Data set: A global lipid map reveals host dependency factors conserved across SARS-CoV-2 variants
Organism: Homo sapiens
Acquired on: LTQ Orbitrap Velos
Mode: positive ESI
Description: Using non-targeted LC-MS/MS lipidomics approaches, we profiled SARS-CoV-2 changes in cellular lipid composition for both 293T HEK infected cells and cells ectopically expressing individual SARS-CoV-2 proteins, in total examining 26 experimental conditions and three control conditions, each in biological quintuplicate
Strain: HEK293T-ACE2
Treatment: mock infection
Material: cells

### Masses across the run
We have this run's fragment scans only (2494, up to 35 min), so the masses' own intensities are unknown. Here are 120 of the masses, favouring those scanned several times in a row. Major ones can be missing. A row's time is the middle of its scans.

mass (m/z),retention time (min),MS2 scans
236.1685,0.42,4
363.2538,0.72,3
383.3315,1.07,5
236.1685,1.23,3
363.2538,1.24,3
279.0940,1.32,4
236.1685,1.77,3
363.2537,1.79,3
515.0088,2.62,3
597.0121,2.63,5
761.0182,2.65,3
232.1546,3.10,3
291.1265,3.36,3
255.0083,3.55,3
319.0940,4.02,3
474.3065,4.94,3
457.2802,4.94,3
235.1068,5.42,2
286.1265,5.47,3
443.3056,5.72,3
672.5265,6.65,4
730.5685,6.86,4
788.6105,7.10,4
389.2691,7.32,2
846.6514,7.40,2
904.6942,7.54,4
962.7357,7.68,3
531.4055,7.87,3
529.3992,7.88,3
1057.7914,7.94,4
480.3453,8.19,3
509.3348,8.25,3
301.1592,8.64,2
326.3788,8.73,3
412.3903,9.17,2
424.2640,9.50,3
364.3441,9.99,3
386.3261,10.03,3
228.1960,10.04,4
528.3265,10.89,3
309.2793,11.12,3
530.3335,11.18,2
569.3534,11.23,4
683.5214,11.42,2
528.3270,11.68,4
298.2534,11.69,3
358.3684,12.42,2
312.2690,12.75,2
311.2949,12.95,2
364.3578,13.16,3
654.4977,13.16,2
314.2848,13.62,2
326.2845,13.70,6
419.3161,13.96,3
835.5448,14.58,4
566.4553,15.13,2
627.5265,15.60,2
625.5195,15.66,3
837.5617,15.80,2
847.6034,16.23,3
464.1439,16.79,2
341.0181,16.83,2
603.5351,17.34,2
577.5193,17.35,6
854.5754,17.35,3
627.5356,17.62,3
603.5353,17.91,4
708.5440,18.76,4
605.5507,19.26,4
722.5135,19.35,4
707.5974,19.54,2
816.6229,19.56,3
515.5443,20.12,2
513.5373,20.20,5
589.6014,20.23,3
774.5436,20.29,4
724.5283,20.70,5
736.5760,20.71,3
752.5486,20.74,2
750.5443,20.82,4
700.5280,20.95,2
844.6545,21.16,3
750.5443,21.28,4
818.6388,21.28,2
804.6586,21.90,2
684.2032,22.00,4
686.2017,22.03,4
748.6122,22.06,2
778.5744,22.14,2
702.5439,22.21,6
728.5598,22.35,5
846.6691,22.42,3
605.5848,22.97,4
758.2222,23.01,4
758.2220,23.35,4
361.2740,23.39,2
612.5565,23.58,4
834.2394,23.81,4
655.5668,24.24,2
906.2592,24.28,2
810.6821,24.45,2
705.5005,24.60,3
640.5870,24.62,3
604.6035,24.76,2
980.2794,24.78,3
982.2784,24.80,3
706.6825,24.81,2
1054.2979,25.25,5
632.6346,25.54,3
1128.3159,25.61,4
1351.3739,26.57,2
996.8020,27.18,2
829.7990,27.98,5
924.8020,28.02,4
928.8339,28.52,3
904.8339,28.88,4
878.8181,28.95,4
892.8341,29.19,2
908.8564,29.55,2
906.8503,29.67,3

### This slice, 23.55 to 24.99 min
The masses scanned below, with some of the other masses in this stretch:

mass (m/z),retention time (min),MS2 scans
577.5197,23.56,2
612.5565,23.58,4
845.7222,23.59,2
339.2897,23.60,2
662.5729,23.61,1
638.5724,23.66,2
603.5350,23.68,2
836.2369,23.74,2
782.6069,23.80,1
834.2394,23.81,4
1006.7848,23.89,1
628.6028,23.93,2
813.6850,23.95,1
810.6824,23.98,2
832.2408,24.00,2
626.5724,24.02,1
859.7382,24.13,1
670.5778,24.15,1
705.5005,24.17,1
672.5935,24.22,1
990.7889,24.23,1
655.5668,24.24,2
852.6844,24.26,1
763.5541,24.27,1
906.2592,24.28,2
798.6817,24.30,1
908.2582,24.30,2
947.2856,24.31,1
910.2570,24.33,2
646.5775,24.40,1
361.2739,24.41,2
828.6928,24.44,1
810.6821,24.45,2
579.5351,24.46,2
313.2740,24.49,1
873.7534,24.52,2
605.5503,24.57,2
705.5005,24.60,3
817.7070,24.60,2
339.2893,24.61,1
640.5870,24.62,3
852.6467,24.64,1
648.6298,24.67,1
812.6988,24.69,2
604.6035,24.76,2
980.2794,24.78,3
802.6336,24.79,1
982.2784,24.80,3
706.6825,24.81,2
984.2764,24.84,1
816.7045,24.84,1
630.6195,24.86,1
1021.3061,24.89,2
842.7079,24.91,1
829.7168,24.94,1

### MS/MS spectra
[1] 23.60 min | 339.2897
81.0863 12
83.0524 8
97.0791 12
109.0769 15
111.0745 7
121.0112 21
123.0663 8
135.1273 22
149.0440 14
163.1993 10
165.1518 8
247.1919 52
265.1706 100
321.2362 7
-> The ion is C21H39O3+. A better scan would help confirm this. Much of the strong signal is not assigned to this ion.

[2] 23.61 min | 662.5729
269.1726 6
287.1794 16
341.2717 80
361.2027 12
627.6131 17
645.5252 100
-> Ion formula probably C41H76NO5+. A better scan would help confirm this. Much of the strong signal is not assigned to this ion.

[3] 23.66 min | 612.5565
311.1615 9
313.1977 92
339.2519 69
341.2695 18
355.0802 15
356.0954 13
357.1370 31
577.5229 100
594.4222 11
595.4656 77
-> Ion formula probably C37H74NO5+.

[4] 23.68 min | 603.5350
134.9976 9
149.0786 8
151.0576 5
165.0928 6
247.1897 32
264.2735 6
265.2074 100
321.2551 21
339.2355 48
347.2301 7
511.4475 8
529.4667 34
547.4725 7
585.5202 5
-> The ion is C39H71O4+. A better scan would help confirm this. Much of the strong signal is not assigned to this ion.

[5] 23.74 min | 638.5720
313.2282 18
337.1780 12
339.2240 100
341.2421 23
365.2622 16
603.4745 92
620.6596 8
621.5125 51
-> Ion formula probably C39H76NO5+. A better scan would help confirm this. Much of the strong signal is not assigned to this ion.

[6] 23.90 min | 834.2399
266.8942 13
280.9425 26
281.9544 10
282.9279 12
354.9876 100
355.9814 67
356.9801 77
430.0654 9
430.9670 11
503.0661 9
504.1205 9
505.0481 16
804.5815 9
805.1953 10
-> Likely siloxane background ion. A better scan would help confirm this. Estimated probability 0.93.

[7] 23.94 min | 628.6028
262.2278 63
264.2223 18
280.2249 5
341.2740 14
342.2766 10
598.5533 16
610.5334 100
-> The ion is C42H78NO2+. A better scan would help confirm this. Much of the strong signal is not assigned to this ion.

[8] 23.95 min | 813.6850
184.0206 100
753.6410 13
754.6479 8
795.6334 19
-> Ion formula probably C47H94N2O6P+. A better scan would help confirm this. Much of the strong signal is not assigned to this ion.

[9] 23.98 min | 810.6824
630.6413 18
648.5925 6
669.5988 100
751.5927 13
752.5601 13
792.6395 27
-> Ion formula probably C48H92NO8+. A better scan would help confirm this.

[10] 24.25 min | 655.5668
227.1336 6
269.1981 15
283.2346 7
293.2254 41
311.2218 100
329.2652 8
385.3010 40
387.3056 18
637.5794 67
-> Ion formula probably C43H75O4+.

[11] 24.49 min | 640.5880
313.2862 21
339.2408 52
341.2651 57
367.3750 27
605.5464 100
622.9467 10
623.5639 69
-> Ion formula probably C39H78NO5+.

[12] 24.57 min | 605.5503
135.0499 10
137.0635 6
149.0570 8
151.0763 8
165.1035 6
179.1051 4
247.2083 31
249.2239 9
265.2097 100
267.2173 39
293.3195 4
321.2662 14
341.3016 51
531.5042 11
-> Ion formula probably C39H73O4+. A better scan would help confirm this. Much of the strong signal is not assigned to this ion.

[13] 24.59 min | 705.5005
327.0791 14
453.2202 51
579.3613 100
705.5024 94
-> Ion formula probably C45H70O4P+. A better scan would help confirm this. Estimated probability 0.81.
Structure candidates for C45H69O4P [M+H]+, most likely first:
tris(2-nonylphenyl) phosphate, CCCCCCCCCc1ccccc1OP(=O)(Oc1ccccc1CCCCCCCCC)Oc1ccccc1CCCCCCCCC (25%)
tris(4-nonylphenyl) phosphate, CCCCCCCCCc1ccc(OP(=O)(Oc2ccc(CCCCCCCCC)cc2)Oc2ccc(CCCCCCCCC)cc2)cc1 (3%)
other (72%)
Annotated peaks:
327.0791 C18H16O4P+
453.2202 C27H34O4P+
579.3613 C36H52O4P+
705.5024 precursor

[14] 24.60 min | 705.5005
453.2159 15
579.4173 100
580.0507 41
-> Ion formula probably C45H70O4P+. A better scan would help confirm this. Much of the strong signal is not assigned to this ion.

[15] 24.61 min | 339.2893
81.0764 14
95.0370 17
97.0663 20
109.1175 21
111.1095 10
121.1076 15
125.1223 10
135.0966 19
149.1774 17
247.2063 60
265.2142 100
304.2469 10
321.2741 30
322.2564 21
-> The ion is C21H39O3+. A better scan would help confirm this. Much of the strong signal is not assigned to this ion.

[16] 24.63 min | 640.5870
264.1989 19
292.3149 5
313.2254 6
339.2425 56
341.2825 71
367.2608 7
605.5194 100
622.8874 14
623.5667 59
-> The ion is C39H78NO5+. A better scan would help confirm this.

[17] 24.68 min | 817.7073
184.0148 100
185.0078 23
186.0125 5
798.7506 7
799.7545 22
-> Ion formula probably C47H96N2O6P+. The selected precursor is its M+2 isotope peak.

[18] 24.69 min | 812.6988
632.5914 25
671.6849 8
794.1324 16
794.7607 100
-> Ion formula probably C48H94NO8+. A better scan would help confirm this. Much of the strong signal is not assigned to this ion.

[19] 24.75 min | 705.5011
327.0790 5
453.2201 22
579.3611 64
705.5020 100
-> Ion formula probably C45H70O4P+. A better scan would help confirm this. Estimated probability 0.81.
Structure candidates for C45H69O4P [M+H]+, most likely first:
tris(2-nonylphenyl) phosphate, CCCCCCCCCc1ccccc1OP(=O)(Oc1ccccc1CCCCCCCCC)Oc1ccccc1CCCCCCCCC (25%)
tris(4-nonylphenyl) phosphate, CCCCCCCCCc1ccc(OP(=O)(Oc2ccc(CCCCCCCCC)cc2)Oc2ccc(CCCCCCCCC)cc2)cc1 (3%)
other (72%)
Annotated peaks:
327.0790 C18H16O4P+
453.2201 C27H34O4P+
579.3611 C36H52O4P+
705.5020 precursor

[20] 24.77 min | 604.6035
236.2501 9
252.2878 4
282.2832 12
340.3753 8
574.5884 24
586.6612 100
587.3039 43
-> Likely inorganic or metal-containing ion. Estimated probability 0.80.

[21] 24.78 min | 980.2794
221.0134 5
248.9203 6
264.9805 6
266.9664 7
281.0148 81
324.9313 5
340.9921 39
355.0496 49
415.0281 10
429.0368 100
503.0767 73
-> Likely siloxane background ion. A better scan would help confirm this. Estimated probability 0.93.

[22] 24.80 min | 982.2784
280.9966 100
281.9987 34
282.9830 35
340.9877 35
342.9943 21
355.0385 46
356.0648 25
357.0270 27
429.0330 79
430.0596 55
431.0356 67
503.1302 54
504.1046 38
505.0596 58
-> Likely siloxane background ion. A better scan would help confirm this. Estimated probability 0.93.

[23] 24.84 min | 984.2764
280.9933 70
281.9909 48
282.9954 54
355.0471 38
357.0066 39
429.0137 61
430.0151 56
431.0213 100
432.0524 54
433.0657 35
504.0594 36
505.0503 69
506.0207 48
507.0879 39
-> Likely siloxane background ion. A better scan would help confirm this. Estimated probability 0.93.

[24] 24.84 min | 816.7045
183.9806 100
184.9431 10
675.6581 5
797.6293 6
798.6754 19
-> Ion formula probably C47H96N2O6P+. The selected precursor is its M+1 isotope peak.

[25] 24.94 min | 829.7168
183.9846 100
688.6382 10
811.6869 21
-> Ion formula probably C48H98N2O6P+. A better scan would help confirm this. Much of the strong signal is not assigned to this ion.

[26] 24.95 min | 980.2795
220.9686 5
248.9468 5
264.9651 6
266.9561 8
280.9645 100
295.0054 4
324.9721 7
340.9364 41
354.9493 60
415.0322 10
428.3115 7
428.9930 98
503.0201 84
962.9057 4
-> Likely siloxane background ion. A better scan would help confirm this. Estimated probability 0.93.

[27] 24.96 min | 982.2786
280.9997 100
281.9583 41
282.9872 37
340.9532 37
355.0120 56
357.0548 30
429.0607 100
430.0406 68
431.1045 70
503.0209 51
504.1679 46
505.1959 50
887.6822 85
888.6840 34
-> Likely siloxane background ion. A better scan would help confirm this. Estimated probability 0.93.

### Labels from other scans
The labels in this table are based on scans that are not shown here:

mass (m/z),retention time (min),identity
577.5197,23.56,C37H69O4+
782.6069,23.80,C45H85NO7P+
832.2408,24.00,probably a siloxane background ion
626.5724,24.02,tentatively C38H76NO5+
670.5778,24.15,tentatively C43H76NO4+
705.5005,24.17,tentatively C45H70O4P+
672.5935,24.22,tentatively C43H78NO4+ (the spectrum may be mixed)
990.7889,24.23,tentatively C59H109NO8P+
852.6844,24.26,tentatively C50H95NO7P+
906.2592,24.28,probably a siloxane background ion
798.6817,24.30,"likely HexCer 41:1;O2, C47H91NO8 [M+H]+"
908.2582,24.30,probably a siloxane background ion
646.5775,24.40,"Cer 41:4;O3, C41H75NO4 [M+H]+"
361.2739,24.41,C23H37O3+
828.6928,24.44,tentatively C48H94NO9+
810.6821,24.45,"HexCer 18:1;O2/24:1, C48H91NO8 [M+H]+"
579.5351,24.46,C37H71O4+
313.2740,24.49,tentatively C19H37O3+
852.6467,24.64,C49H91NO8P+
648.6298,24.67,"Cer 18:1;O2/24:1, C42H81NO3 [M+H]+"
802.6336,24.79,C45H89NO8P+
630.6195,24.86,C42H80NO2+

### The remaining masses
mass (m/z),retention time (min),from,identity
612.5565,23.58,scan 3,tentatively C37H74NO5+
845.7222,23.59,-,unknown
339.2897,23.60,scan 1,probably C21H39O3+ (the spectrum may be mixed)
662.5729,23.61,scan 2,tentatively C41H76NO5+ (the spectrum may be mixed)
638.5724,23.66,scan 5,tentatively C39H76NO5+ (the spectrum may be mixed)
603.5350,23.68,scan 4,probably C39H71O4+ (the spectrum may be mixed)
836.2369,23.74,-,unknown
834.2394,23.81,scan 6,probably a siloxane background ion
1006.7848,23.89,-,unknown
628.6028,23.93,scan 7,probably C42H78NO2+ (the spectrum may be mixed)
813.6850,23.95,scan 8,tentatively C47H94N2O6P+ (the spectrum may be mixed)
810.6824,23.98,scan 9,tentatively C48H92NO8+
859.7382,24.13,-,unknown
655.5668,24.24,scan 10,tentatively C43H75O4+
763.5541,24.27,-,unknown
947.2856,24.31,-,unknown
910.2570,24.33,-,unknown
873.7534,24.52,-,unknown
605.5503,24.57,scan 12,tentatively C39H73O4+ (the spectrum may be mixed)
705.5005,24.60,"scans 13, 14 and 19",tentatively C45H70O4P+
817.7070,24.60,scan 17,perhaps an isotope peak of C47H96N2O6P+
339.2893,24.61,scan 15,probably C21H39O3+ (the spectrum may be mixed)
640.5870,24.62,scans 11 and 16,tentatively C39H78NO5+
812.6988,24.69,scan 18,tentatively C48H94NO8+ (the spectrum may be mixed)
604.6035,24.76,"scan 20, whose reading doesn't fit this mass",unknown
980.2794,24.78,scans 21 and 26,probably a siloxane background ion
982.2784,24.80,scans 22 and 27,probably a siloxane background ion
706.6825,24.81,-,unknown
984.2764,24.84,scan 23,probably a siloxane background ion
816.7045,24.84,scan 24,perhaps an isotope peak of C47H96N2O6P+
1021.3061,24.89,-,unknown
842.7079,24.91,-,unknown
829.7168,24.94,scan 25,tentatively C48H98N2O6P+ (the spectrum may be mixed)